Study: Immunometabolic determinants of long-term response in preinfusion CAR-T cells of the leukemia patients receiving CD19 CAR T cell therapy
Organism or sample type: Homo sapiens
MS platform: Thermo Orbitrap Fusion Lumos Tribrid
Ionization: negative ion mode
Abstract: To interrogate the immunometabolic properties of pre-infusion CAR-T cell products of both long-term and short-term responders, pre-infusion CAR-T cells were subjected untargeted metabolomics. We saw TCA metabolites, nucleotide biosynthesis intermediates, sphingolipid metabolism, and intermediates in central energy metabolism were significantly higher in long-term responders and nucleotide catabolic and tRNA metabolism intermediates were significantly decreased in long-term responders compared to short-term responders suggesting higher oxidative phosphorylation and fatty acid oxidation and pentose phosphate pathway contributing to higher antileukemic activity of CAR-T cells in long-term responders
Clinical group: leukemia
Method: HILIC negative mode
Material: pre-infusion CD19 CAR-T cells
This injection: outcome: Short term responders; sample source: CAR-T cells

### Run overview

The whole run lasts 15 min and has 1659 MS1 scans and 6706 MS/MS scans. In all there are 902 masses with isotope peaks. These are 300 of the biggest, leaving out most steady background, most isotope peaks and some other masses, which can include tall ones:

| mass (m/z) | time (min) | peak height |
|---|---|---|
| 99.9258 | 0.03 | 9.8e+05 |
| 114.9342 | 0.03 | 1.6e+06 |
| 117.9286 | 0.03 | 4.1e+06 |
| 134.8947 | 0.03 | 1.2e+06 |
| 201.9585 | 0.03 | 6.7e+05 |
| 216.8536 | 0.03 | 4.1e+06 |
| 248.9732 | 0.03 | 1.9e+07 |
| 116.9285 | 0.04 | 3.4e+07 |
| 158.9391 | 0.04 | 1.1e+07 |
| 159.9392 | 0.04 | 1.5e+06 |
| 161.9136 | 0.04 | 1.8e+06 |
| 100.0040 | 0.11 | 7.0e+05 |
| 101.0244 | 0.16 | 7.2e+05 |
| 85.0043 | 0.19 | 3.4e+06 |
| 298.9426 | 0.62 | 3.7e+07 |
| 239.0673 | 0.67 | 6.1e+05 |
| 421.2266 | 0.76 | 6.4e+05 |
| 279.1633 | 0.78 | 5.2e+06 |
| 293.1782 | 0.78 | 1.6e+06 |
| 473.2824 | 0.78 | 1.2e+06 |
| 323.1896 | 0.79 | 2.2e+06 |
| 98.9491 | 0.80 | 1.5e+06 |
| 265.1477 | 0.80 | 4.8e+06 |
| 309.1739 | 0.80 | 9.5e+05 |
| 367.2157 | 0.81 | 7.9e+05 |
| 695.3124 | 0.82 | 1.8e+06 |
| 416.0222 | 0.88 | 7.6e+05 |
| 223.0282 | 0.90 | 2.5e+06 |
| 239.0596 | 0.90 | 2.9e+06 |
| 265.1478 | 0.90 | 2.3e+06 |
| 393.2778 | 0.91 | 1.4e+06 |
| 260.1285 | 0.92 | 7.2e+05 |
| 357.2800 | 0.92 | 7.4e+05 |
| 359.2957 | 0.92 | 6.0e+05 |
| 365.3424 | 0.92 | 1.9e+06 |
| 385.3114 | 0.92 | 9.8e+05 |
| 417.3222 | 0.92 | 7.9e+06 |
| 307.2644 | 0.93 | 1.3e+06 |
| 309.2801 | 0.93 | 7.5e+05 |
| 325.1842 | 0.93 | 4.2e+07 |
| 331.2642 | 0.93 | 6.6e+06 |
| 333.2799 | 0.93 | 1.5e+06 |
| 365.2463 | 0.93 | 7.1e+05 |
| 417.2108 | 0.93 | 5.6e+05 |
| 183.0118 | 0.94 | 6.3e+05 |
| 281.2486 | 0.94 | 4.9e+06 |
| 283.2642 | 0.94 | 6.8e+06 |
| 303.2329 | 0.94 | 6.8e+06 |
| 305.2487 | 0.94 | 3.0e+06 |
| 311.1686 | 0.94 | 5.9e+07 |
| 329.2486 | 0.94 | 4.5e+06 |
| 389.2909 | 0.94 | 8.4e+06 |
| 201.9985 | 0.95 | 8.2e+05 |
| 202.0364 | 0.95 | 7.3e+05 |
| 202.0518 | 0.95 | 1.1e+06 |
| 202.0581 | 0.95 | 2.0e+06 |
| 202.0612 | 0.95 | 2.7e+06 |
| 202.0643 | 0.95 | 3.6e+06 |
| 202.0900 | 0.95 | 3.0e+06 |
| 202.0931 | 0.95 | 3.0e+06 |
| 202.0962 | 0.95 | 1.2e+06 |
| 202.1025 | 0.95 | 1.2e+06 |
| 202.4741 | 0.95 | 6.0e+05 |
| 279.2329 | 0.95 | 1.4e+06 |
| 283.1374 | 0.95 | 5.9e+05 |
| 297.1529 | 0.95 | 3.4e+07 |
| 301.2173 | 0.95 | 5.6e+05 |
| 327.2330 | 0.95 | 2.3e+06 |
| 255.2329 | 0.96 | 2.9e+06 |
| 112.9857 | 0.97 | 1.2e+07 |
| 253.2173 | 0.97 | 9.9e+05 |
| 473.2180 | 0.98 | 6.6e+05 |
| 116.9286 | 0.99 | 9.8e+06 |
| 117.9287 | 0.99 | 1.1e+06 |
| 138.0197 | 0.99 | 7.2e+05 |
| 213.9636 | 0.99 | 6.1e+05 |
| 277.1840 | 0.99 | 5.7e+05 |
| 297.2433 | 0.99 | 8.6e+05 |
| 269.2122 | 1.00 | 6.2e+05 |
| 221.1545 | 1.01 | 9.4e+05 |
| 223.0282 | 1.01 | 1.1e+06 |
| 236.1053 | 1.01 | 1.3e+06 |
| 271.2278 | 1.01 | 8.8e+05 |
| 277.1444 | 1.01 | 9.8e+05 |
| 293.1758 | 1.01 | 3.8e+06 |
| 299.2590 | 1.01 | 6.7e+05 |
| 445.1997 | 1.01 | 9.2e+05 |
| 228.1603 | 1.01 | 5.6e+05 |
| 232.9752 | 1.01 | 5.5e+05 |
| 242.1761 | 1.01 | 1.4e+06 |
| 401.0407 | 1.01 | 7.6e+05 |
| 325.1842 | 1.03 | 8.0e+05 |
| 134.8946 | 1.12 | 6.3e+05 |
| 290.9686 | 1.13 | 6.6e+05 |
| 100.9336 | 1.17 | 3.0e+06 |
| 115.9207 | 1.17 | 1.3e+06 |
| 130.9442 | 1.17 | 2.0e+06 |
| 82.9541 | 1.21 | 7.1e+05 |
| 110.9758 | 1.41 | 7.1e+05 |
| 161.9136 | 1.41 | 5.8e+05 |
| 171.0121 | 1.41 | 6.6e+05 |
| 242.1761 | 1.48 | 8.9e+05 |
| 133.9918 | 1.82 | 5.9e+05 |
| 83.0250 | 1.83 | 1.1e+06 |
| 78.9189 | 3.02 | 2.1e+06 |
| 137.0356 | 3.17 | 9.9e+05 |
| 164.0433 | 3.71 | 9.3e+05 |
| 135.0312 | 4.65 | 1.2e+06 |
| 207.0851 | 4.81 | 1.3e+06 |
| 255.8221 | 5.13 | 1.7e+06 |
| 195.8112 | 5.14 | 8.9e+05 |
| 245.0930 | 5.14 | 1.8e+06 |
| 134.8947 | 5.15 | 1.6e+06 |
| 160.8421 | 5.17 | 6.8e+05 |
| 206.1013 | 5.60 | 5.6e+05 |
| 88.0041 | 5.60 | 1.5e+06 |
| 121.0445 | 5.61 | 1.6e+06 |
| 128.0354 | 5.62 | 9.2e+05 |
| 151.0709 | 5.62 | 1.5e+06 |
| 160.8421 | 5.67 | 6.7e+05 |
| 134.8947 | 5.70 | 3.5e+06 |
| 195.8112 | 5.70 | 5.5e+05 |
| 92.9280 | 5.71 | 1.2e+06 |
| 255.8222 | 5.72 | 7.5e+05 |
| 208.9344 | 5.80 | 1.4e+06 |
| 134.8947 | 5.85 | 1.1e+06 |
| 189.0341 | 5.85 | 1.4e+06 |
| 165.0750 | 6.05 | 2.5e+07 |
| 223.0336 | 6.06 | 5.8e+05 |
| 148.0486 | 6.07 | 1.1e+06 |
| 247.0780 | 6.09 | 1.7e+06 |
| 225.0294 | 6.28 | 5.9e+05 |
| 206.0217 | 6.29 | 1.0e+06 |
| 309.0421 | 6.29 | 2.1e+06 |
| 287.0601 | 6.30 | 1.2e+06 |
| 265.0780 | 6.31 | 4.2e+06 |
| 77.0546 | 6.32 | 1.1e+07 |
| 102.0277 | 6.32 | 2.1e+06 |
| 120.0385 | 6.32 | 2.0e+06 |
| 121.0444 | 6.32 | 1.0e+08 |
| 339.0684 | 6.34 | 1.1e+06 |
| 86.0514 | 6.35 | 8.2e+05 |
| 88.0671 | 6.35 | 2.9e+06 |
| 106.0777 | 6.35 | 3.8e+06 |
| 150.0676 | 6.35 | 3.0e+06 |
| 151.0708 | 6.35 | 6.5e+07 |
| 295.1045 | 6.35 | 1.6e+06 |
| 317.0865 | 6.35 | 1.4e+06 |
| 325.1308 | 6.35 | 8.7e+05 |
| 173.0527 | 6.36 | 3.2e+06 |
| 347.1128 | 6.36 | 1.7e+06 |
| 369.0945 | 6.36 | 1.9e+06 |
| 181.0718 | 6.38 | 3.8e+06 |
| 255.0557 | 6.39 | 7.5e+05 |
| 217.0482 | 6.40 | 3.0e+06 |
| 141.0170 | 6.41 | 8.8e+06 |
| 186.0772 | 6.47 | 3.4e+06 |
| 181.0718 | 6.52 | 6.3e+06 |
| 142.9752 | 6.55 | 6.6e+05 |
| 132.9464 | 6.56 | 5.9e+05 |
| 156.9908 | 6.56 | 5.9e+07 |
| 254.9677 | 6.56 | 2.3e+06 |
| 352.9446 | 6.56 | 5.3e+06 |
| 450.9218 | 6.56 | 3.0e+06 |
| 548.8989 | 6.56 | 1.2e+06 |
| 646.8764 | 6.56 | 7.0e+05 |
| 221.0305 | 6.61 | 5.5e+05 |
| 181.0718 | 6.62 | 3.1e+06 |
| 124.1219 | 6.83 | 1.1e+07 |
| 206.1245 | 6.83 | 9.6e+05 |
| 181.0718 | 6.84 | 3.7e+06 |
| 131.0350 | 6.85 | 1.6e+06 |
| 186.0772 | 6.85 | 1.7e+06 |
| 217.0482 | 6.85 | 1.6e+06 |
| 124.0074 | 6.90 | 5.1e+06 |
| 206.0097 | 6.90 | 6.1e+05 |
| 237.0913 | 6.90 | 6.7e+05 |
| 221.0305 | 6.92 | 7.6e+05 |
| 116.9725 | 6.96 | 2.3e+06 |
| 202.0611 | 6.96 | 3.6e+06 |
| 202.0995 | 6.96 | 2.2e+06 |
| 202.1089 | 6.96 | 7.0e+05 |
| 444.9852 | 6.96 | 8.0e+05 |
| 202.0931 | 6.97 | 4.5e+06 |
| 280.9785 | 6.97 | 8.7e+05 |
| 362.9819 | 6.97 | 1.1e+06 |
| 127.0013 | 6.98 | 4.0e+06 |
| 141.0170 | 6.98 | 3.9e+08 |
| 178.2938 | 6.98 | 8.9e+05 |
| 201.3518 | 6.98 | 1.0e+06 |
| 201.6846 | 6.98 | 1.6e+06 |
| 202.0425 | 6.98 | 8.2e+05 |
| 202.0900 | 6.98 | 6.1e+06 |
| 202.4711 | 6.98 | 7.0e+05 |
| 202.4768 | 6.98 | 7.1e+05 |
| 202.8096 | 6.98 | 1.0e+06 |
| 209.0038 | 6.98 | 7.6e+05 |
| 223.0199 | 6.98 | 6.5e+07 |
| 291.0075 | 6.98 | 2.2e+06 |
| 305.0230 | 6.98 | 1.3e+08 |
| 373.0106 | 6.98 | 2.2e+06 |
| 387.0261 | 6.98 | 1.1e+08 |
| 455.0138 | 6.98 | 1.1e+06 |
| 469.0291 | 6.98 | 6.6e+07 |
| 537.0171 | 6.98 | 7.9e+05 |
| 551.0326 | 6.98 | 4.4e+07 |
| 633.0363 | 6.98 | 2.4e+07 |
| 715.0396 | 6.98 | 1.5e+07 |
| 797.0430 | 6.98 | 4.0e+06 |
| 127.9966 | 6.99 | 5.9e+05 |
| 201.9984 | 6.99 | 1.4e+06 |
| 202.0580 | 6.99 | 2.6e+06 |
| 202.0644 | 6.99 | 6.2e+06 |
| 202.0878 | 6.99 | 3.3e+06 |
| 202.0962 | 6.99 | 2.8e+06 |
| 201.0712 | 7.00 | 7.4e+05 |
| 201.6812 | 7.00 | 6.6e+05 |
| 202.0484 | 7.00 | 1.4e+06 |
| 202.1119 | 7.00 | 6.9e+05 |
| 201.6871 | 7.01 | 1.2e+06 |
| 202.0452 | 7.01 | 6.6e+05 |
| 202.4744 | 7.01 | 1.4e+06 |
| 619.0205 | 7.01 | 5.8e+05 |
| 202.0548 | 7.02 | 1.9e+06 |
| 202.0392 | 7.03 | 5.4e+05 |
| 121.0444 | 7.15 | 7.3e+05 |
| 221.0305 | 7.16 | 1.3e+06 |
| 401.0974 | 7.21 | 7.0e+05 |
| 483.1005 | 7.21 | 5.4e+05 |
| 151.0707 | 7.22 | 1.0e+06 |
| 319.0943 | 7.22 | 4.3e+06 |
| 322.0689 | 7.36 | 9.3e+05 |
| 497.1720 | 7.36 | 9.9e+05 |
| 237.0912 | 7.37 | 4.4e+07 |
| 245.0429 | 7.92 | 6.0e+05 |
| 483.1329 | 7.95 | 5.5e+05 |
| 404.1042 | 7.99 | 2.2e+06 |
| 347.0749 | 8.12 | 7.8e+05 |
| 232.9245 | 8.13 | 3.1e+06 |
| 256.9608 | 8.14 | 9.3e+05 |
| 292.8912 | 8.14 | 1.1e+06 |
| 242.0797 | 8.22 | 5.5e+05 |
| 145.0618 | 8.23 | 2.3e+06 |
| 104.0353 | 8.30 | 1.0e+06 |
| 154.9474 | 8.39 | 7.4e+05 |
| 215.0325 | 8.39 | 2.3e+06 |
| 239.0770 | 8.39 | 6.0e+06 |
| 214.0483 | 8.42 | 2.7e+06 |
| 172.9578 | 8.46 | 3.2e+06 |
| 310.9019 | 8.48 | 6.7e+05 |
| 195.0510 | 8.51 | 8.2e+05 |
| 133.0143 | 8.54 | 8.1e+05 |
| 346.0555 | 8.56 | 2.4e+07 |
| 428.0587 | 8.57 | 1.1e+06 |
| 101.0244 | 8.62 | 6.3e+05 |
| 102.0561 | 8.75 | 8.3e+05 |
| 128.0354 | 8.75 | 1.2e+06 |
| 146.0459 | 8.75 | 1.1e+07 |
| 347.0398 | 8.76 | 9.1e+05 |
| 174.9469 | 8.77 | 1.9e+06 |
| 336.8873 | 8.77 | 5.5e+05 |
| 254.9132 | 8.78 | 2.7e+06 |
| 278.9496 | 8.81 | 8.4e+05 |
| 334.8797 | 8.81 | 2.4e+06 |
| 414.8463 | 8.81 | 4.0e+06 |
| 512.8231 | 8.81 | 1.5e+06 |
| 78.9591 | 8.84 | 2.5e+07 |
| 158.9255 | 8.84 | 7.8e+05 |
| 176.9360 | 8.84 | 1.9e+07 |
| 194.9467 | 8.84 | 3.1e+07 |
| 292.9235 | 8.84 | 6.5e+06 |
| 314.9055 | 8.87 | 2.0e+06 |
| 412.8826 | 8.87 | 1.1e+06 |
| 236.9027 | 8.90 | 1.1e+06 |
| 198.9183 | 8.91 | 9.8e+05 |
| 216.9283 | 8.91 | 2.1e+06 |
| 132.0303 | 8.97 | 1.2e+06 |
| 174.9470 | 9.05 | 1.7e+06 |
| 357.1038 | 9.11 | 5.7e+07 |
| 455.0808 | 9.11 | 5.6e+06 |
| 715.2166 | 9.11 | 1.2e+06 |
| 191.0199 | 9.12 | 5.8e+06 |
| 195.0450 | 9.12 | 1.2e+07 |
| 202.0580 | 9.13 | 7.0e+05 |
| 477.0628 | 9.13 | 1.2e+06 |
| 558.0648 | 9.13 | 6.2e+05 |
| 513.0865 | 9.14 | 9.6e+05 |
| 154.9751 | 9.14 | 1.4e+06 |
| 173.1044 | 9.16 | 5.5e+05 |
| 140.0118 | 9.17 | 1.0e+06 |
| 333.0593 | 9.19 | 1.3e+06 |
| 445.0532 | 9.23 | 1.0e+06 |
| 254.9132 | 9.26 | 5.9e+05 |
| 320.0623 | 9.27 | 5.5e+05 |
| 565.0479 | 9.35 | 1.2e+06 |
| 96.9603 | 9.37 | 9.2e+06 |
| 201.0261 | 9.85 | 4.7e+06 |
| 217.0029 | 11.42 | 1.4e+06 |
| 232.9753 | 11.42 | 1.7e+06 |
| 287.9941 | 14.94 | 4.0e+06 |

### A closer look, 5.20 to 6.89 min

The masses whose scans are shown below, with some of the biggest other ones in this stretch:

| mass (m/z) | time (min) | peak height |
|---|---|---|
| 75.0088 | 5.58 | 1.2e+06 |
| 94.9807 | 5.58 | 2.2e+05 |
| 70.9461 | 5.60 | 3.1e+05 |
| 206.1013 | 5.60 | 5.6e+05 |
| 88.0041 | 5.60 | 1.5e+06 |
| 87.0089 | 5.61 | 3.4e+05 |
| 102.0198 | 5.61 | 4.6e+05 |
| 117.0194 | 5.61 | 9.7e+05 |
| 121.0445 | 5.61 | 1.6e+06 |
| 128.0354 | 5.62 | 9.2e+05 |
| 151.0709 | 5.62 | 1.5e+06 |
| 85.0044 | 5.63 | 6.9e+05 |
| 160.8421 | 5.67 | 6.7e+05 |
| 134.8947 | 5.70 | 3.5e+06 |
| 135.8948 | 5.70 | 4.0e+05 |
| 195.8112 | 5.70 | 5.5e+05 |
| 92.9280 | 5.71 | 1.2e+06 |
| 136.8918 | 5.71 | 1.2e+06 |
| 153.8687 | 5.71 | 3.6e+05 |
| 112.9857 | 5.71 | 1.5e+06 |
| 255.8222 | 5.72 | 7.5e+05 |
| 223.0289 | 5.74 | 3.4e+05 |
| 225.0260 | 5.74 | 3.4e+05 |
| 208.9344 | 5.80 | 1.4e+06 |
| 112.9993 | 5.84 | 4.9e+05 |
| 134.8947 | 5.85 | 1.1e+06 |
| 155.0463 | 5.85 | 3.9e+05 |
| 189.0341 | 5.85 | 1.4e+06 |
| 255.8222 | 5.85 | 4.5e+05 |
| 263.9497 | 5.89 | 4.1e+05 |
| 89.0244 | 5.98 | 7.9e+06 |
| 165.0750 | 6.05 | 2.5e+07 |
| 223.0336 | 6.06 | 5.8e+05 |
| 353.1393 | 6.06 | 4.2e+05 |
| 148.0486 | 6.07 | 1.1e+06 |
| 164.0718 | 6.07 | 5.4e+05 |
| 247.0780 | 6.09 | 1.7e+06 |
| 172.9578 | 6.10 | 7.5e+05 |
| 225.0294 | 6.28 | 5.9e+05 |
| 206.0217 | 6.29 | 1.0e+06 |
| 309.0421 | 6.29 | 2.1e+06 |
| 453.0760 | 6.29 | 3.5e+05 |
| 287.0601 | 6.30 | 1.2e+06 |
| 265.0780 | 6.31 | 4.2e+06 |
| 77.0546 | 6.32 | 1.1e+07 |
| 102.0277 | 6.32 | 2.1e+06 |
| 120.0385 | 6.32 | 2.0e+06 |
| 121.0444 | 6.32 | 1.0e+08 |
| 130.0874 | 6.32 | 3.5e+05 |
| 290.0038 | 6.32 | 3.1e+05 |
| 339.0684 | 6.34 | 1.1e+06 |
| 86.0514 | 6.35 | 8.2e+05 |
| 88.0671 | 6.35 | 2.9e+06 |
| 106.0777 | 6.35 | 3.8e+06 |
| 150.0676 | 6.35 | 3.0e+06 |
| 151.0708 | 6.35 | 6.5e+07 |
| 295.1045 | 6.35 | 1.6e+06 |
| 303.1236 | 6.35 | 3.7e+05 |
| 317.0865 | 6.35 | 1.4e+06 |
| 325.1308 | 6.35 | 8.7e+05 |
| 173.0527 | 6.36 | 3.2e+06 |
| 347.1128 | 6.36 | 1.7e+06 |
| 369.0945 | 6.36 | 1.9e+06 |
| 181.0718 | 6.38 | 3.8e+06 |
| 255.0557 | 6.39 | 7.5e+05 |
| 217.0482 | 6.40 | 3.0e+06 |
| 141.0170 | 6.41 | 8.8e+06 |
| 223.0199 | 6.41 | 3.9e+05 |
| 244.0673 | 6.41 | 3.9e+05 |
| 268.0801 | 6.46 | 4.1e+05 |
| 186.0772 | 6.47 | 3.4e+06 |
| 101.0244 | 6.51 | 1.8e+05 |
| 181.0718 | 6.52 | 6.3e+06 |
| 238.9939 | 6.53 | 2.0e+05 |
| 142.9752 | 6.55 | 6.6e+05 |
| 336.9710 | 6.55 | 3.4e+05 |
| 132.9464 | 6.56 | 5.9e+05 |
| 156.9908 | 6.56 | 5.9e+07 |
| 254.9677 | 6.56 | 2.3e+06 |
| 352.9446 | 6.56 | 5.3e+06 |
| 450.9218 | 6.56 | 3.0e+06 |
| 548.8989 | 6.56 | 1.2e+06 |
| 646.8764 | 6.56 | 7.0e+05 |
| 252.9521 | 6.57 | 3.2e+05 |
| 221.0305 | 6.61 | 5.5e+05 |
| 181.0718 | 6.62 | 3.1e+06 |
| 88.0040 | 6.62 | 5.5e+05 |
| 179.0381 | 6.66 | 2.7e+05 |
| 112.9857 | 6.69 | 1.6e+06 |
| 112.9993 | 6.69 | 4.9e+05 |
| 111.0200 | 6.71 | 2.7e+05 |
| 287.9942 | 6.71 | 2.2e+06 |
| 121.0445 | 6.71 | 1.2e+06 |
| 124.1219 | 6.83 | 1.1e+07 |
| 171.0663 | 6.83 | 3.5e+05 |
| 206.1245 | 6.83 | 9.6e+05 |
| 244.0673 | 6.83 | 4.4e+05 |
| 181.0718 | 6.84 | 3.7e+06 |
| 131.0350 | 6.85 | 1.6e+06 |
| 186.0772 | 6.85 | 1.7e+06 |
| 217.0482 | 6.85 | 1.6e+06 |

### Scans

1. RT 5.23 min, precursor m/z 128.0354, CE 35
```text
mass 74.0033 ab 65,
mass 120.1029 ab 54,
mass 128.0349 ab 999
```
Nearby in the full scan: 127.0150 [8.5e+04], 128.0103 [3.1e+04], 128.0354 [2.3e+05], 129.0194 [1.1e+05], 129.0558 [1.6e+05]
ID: The ion is C5H6NO3-. This scan alone may not settle the call.

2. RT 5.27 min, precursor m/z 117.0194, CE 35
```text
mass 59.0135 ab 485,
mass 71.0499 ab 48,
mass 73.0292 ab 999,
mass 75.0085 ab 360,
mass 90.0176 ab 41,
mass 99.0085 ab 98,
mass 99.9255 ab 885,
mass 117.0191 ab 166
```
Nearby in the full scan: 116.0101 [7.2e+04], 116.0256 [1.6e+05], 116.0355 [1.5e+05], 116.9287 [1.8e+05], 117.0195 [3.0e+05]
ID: Tentatively Succinic acid, O=C(O)CCC(=O)O (C4H6O4, [M-H]-).
Assigned peaks: 117.0191 precursor; 99.0085 C4H3O3- (loss of H2O); 75.0085 C2H3O3- (loss of C2H2O); 73.0292 C3H5O2- (loss of CO2); 59.0135 C2H3O2- (loss of C2H2O2)
Structure candidates for C4H6O4 [M-H]-, most likely first: 0.63 Succinic acid, O=C(O)CCC(=O)O; 0.37 something else

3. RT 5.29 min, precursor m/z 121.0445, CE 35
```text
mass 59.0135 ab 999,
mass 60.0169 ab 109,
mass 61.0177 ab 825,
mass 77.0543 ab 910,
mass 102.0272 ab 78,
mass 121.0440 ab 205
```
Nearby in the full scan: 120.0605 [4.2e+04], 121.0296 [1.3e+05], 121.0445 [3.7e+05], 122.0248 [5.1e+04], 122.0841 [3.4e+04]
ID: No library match. No confident formula. Neutral losses: CO2 to 77.0543.

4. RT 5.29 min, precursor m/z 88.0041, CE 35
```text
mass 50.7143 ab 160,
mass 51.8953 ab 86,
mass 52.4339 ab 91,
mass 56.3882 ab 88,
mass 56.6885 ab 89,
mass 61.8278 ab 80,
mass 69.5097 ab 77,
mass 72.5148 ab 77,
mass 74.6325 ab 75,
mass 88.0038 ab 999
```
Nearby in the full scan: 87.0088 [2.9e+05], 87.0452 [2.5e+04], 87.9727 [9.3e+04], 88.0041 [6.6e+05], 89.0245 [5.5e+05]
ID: Tentative composition C2H2NO3-. This scan alone may not settle the call.

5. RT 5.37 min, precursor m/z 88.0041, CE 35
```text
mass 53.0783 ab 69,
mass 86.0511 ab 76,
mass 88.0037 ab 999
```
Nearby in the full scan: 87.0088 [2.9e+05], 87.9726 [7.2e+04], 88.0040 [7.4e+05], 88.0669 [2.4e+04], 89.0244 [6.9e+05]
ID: The ion is C2H2NO3-. This scan alone may not settle the call.

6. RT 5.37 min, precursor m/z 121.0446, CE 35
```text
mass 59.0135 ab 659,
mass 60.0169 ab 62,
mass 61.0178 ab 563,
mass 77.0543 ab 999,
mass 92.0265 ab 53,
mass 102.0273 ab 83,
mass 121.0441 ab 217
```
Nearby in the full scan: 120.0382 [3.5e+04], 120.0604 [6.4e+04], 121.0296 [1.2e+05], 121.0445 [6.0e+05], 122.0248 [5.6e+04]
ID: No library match. No confident formula. Neutral losses: CO2 to 77.0543.

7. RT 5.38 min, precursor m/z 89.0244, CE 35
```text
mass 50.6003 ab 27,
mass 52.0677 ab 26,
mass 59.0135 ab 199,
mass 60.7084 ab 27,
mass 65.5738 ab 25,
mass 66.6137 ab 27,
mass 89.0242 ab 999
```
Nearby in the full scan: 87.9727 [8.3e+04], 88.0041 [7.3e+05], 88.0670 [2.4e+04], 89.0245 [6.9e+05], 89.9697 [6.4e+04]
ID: Ion C3H5O3-, likely [M-H]- of C3H6O3; structure open. This scan alone may not settle the call.
Assigned peaks: 89.0242 precursor; 59.0135 C2H3O2- (loss of CH2O)
Structure candidates for C3H6O3 [M-H]-, most likely first: 0.24 2-methyloxirane-2,3-diol, CC1(O)OC1O; 0.10 Dihydroxyacetone, O=C(CO)CO; 0.09 cyclopropane-1,1,2-triol, OC1CC1(O)O; 0.07 Methoxyacetic acid, COCC(=O)O; 0.03 2-(hydroxymethyl)oxiran-2-ol, OCC1(O)CO1; 0.47 something else

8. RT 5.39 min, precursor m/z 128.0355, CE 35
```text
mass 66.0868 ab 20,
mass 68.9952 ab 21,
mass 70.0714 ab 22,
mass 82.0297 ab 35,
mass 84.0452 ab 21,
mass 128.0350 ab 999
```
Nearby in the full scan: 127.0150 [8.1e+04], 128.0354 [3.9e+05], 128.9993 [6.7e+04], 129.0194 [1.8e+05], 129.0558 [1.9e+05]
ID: The ion is C5H6NO3-.

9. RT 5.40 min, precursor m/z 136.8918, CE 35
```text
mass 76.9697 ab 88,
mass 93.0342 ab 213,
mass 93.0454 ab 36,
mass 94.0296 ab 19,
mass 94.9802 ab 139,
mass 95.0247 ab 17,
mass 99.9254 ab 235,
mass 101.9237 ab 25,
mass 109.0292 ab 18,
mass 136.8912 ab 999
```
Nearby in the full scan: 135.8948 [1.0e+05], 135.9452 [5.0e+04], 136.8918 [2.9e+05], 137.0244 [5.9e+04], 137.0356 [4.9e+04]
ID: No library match. No confident formula.

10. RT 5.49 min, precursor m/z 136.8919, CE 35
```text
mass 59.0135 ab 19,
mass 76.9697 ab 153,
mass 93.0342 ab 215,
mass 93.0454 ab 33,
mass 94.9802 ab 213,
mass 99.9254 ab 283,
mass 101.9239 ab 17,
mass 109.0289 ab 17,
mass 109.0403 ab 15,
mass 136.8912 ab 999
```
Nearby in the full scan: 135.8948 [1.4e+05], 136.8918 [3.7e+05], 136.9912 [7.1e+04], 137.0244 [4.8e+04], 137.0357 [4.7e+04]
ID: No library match. No confident formula.

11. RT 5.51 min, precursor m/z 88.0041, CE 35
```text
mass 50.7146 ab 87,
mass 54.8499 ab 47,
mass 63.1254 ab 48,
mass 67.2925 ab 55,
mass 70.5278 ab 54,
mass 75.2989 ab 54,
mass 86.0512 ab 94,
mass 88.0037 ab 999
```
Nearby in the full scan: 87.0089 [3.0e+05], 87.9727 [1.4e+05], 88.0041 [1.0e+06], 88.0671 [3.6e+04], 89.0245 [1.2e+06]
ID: The ion is C2H2NO3-. This scan alone may not settle the call.

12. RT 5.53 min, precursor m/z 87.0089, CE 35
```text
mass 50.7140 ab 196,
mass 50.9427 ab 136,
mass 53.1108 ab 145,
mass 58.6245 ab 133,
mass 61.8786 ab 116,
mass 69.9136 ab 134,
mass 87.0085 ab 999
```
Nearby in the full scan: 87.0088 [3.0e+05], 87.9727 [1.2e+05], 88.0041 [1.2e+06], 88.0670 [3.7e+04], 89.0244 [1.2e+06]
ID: The ion is C3H3O3-. This scan alone may not settle the call.

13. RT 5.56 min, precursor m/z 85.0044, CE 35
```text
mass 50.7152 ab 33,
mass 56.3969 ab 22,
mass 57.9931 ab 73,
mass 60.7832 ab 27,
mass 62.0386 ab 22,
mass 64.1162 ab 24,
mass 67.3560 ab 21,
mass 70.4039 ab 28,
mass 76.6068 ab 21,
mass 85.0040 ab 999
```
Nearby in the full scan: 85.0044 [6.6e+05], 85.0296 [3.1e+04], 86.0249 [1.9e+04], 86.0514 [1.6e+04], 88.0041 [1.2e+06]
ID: The ion is C2HN2O2-. This scan alone may not settle the call.

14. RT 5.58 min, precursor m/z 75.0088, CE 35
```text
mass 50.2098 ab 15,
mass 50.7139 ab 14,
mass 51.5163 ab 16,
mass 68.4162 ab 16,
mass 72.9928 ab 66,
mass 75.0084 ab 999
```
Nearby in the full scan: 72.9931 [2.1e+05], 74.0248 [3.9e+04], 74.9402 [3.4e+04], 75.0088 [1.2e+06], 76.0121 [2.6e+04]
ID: The ion is C2H3O3-. This scan alone may not settle the call.

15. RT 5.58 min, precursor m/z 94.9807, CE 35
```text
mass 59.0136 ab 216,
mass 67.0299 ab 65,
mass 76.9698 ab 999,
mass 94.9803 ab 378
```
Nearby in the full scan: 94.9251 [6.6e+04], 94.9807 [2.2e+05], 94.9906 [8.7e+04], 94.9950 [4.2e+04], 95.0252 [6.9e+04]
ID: Likely inorganic or metal-containing ion. The spectrum may be mixed.

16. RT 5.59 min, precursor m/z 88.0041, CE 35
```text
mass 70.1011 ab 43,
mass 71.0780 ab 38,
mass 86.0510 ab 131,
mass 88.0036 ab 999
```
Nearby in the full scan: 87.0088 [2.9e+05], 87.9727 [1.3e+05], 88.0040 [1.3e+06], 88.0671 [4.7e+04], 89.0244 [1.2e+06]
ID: Tentative composition C2H2NO3-.

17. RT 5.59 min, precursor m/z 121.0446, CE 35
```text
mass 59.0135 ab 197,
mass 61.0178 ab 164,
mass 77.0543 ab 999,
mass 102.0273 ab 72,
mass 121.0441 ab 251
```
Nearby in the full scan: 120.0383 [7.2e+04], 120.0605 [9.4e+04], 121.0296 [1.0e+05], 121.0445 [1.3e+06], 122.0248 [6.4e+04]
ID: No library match. No confident formula. Neutral losses: CO2 to 77.0543.

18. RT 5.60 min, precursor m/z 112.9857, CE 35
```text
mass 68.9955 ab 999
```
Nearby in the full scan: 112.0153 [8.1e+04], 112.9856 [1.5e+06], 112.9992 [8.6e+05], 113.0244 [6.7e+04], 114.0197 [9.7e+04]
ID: Likely Trifluoroacetic acid, O=C(O)C(F)(F)F (C2HF3O2, [M-H]-). Likely class: Carboxylic acids and derivatives. This scan alone may not settle the call.
Assigned peaks: 68.9955 CF3- (loss of CO2)
Structure candidates for C2HF3O2 [M-H]-, most likely first: 0.77 Trifluoroacetic acid, O=C(O)C(F)(F)F; 0.23 something else

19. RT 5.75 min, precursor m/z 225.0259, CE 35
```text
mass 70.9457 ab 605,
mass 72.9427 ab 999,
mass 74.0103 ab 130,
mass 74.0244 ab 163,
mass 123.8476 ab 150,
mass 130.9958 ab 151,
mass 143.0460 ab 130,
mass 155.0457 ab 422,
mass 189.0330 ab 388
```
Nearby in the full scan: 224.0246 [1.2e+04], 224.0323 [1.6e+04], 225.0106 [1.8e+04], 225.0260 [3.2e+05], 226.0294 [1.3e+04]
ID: Likely inorganic or metal-containing ion. This scan alone may not settle the call.

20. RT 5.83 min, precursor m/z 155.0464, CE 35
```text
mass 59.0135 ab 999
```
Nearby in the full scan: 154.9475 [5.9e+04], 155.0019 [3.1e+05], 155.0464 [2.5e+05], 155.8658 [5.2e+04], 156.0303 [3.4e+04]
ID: Tentative composition C6H7N2O3-. This ion alone may not settle the call. The spectrum may be mixed.
Assigned peaks: 59.0135 C2H3O2- (loss of C4H4N2O)

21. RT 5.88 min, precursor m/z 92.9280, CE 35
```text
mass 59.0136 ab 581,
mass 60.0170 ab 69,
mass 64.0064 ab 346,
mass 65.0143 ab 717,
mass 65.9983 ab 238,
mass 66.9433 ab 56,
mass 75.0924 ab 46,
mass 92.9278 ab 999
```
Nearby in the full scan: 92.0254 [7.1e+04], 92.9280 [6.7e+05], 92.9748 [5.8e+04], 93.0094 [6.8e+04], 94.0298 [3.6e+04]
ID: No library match. No confident formula.

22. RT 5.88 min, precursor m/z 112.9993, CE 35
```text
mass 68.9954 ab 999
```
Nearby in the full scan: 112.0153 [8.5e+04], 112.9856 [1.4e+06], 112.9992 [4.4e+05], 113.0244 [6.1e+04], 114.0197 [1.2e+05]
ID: Tentative composition C3HN2O3-. This scan alone may not settle the call. Much of the strong signal is not assigned to this ion. The spectrum may be mixed.

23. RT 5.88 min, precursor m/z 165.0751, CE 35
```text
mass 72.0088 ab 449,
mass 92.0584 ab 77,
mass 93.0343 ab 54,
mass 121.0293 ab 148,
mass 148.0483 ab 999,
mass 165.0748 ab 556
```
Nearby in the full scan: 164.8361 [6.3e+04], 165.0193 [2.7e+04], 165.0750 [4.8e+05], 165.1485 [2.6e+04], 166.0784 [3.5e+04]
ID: The ion is C9H10NO2-. The selected precursor is its M+1 isotope peak.

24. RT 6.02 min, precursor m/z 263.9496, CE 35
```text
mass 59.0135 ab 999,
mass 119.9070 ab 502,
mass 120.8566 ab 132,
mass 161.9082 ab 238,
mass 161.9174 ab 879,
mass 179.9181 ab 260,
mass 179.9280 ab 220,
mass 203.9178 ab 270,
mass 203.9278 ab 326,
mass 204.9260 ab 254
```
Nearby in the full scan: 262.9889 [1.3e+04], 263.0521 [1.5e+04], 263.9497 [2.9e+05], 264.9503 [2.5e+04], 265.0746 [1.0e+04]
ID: Likely inorganic or metal-containing ion.

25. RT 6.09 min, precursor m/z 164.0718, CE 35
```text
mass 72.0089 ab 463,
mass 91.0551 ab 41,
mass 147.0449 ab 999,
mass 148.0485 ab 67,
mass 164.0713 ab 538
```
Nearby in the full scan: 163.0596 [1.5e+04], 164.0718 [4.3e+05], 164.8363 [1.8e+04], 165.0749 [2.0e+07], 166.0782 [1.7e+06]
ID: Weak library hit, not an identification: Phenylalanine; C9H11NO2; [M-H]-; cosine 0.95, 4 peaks. No confident formula. Neutral losses: NH3 to 147.0449. Fragments with one fitting formula: 72.0089 C2H2NO2-.

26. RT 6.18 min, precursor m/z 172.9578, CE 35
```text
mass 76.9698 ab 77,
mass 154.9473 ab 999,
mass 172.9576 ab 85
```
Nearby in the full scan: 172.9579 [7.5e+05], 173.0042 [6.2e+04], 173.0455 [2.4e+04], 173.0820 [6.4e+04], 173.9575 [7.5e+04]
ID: Likely inorganic or metal-containing ion.

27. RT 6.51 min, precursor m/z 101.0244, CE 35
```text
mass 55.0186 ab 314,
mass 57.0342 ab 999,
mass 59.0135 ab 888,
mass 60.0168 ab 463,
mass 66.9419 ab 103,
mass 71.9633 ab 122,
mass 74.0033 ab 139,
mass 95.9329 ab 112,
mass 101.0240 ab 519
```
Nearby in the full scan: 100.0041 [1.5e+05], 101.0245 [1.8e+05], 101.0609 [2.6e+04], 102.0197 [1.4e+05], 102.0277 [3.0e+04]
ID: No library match. No confident formula. Neutral losses: C2H2O to 59.0135, CO2 to 57.0342, CH2O2 to 55.0186. Fragments with one fitting formula: 59.0135 C2H3O2-, 57.0342 C3H5O-, 55.0186 C3H3O-.

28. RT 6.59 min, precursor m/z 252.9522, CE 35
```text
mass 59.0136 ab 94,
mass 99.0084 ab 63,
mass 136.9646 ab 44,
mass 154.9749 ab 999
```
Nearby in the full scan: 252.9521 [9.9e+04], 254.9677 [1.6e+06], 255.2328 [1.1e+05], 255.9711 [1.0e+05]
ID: Likely inorganic or metal-containing ion.

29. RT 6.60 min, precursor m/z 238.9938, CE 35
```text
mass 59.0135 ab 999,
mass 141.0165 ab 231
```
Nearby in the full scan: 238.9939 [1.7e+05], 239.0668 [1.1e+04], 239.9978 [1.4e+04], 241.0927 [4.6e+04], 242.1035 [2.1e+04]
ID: Likely salt cluster ion: C4H9O8PNa-.

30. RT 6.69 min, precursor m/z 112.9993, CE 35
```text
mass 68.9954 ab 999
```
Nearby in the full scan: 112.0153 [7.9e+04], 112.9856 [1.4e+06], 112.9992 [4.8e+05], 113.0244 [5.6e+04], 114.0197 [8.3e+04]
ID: Tentative composition C3HN2O3-. This scan alone may not settle the call. Much of the strong signal is not assigned to this ion. The spectrum may be mixed.

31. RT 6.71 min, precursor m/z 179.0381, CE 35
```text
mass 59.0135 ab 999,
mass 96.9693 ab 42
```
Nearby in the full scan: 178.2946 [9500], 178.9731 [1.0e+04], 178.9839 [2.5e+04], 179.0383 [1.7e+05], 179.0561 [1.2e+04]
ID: Tentative composition C6H11O4S-.
Assigned peaks: 59.0135 C2H3O2- (loss of C4H8O2S)

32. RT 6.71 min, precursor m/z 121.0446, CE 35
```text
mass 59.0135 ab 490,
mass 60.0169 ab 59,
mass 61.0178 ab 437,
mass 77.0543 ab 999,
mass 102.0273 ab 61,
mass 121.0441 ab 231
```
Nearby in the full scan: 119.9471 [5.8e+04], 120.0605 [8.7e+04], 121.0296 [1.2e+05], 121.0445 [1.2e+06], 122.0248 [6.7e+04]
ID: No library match. No confident formula. Neutral losses: CO2 to 77.0543.

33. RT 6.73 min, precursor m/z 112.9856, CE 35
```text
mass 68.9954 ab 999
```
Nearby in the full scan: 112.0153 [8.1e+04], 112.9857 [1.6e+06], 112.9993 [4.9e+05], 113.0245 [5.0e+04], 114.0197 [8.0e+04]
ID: Likely Trifluoroacetic acid, O=C(O)C(F)(F)F (C2HF3O2, [M-H]-). This scan alone may not settle the call.
Assigned peaks: 68.9954 CF3- (loss of CO2)
Structure candidates for C2HF3O2 [M-H]-, most likely first: 0.77 Trifluoroacetic acid, O=C(O)C(F)(F)F; 0.23 something else

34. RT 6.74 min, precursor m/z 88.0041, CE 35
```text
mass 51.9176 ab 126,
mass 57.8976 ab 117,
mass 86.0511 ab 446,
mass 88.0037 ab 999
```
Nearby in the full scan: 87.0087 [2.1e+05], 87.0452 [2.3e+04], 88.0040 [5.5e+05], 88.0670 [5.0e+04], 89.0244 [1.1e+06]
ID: Tentative composition C2H2NO3-.

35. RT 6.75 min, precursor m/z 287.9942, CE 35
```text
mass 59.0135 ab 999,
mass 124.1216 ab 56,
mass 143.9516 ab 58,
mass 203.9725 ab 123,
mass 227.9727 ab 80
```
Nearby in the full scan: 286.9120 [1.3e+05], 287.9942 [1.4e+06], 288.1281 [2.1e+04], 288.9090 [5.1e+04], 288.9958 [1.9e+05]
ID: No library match. Formula candidates: C8H8N3O5P2-, score 0.51. The first would be C8H9N3O5P2 as [M-H]-. If C8H8N3O5P2-: assigned product ions: 227.9727 C6H4N3O3P2-, 203.9725 C4H4N3O3P2-, 59.0135 C2H3O2-.

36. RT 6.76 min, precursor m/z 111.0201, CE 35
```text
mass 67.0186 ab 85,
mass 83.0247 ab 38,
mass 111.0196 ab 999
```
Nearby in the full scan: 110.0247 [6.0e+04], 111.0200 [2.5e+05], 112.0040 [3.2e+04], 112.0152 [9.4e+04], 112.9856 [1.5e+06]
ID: Ion C4H3N2O2-, likely [M-H]- of C4H4N2O2; structure open.

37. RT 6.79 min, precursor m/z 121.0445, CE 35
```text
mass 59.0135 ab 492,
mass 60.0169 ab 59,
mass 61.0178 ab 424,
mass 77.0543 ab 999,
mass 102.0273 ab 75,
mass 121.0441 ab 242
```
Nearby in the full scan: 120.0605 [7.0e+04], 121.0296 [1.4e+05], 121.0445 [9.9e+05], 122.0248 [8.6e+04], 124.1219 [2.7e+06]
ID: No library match. No confident formula. Neutral losses: CO2 to 77.0543.

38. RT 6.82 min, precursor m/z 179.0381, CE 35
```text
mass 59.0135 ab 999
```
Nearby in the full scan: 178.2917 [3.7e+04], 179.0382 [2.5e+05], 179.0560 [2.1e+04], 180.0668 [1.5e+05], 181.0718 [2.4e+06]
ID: Tentative composition C6H11O4S-.
Assigned peaks: 59.0135 C2H3O2- (loss of C4H8O2S)

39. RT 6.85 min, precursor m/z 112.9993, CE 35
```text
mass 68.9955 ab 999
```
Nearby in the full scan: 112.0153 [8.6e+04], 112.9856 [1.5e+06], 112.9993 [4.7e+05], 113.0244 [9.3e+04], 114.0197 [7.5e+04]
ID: Tentative composition C3HN2O3-. This scan alone may not settle the call. Much of the strong signal is not assigned to this ion. The spectrum may be mixed.

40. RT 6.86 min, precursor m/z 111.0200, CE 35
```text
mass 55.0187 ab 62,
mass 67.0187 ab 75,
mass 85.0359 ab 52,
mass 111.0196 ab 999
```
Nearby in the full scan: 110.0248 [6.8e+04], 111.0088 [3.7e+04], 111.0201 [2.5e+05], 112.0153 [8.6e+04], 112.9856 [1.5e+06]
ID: Ion C4H3N2O2-, likely [M-H]- of C4H4N2O2; structure open.

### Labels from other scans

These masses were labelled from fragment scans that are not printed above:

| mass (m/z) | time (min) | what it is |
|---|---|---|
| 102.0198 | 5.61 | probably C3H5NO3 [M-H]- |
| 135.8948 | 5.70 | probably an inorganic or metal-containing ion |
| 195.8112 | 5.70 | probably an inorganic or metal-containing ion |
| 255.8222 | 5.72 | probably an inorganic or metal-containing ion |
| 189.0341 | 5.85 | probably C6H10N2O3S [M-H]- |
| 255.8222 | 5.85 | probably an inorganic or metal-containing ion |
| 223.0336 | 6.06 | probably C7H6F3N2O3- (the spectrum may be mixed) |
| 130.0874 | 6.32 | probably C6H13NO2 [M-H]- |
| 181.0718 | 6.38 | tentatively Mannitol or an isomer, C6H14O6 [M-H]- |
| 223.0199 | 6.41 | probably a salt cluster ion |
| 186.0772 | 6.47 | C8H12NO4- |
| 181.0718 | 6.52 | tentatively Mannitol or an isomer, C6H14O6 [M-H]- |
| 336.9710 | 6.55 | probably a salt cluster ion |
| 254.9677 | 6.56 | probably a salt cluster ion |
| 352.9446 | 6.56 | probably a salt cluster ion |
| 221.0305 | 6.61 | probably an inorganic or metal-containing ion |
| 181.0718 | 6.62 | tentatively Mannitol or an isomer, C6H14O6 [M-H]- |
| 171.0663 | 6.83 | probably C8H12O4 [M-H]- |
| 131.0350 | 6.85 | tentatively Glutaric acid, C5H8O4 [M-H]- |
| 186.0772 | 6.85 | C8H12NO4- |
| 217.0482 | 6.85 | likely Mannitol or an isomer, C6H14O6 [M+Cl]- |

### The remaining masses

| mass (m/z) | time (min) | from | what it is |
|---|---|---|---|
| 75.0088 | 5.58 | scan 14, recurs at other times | probably C2H3O3- (perhaps background, or a peak's tail) |
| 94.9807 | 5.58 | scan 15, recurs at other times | probably an inorganic or metal-containing ion (perhaps background, or a peak's tail) |
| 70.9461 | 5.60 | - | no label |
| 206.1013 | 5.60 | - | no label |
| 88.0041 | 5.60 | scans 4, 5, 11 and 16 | tentatively C2H2NO3- |
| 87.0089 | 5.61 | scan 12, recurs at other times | probably C3H3O3- (perhaps background, or a peak's tail) |
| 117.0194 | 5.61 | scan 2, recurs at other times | tentatively Succinic acid, C4H6O4 [M-H]- (perhaps background, or a peak's tail) |
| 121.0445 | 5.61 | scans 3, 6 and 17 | no label |
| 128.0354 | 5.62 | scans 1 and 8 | probably C5H6NO3- |
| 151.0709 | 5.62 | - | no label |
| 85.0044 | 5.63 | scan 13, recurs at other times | probably C2HN2O2- (perhaps background, or a peak's tail) |
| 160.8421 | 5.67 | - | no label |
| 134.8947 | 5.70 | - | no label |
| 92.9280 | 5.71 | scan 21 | no label |
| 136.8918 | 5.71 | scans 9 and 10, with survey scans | probably an isotope peak of 134.8947 |
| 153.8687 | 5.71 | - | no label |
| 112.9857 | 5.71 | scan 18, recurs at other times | likely Trifluoroacetic acid, C2HF3O2 [M-H]-, usually a lab contaminant (perhaps background, or a peak's tail) |
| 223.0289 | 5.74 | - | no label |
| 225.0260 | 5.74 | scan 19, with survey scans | probably an isotope peak of 223.0289 |
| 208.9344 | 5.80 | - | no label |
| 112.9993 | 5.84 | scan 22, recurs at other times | tentatively C3HN2O3- (the spectrum may be mixed) (perhaps background, or a peak's tail) |
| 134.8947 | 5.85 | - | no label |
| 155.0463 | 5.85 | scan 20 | tentatively C6H7N2O3- (the spectrum may be mixed) |
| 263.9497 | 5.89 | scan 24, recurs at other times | probably an inorganic or metal-containing ion (perhaps background, or a peak's tail) |
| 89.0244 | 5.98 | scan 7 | probably C3H6O3 [M-H]- |
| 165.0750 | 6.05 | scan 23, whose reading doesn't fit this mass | no label |
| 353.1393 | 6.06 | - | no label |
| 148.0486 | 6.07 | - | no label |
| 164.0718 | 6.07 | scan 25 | no label |
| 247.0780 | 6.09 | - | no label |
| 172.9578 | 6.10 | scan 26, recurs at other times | probably an inorganic or metal-containing ion (perhaps background, or a peak's tail) |
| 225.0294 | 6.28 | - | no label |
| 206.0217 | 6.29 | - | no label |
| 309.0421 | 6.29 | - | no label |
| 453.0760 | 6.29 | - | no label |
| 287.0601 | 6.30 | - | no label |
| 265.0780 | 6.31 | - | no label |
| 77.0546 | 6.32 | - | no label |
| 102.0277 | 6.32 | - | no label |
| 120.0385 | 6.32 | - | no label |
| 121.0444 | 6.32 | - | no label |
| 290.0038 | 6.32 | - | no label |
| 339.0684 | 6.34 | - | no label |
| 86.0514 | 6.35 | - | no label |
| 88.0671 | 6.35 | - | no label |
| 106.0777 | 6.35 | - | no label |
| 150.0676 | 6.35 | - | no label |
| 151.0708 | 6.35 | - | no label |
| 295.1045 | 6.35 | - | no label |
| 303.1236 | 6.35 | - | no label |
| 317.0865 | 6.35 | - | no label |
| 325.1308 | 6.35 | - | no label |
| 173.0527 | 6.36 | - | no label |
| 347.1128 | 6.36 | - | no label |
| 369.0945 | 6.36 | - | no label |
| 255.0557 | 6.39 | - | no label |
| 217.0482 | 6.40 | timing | probably [M+Cl]- of the molecule that gives 181.0718 (tentatively Mannitol or an isomer) |
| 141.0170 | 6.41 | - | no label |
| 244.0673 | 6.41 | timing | probably [M+NO3]- of the molecule that gives 181.0718 (tentatively Mannitol or an isomer) |
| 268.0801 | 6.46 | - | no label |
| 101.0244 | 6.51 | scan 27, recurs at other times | no label (perhaps background, or a peak's tail) |
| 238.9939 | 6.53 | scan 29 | probably a salt cluster ion |
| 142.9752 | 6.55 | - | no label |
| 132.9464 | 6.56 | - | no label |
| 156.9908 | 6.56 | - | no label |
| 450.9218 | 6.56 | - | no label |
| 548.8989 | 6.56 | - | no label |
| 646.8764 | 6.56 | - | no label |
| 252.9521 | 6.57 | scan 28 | probably an inorganic or metal-containing ion |
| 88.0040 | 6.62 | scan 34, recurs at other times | tentatively C2H2NO3- (perhaps background, or a peak's tail) |
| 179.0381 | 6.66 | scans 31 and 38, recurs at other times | tentatively C6H11O4S- (perhaps background, or a peak's tail) |
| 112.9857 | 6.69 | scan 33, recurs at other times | likely Trifluoroacetic acid, C2HF3O2 [M-H]-, usually a lab contaminant (perhaps background, or a peak's tail) |
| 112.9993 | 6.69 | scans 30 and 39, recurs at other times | tentatively C3HN2O3- (the spectrum may be mixed) (perhaps background, or a peak's tail) |
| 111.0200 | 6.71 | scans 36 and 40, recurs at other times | probably C4H4N2O2 [M-H]- (perhaps background, or a peak's tail) |
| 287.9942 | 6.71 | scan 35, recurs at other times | no label (perhaps background, or a peak's tail) |
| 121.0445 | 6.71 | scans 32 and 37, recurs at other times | no label (perhaps background, or a peak's tail) |
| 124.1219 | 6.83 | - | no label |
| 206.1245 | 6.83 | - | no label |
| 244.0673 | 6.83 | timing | probably [M+NO3]- of the molecule that gives 217.0482 (likely Mannitol or an isomer) |
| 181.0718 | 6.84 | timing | probably [M-H]- of the molecule that gives 217.0482 (likely Mannitol or an isomer) |

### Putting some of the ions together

- At 6.38 min, 3 masses probably come from one molecule, tentatively Mannitol or an isomer (C6H14O6): 181.0718 [M-H]-, 217.0482 [M+Cl]- and 244.0673 [M+NO3]-.
- At 6.85 min, 3 masses probably come from one molecule, likely Mannitol or an isomer (C6H14O6): 217.0482 [M+Cl]-, 181.0718 [M-H]- and 244.0673 [M+NO3]-.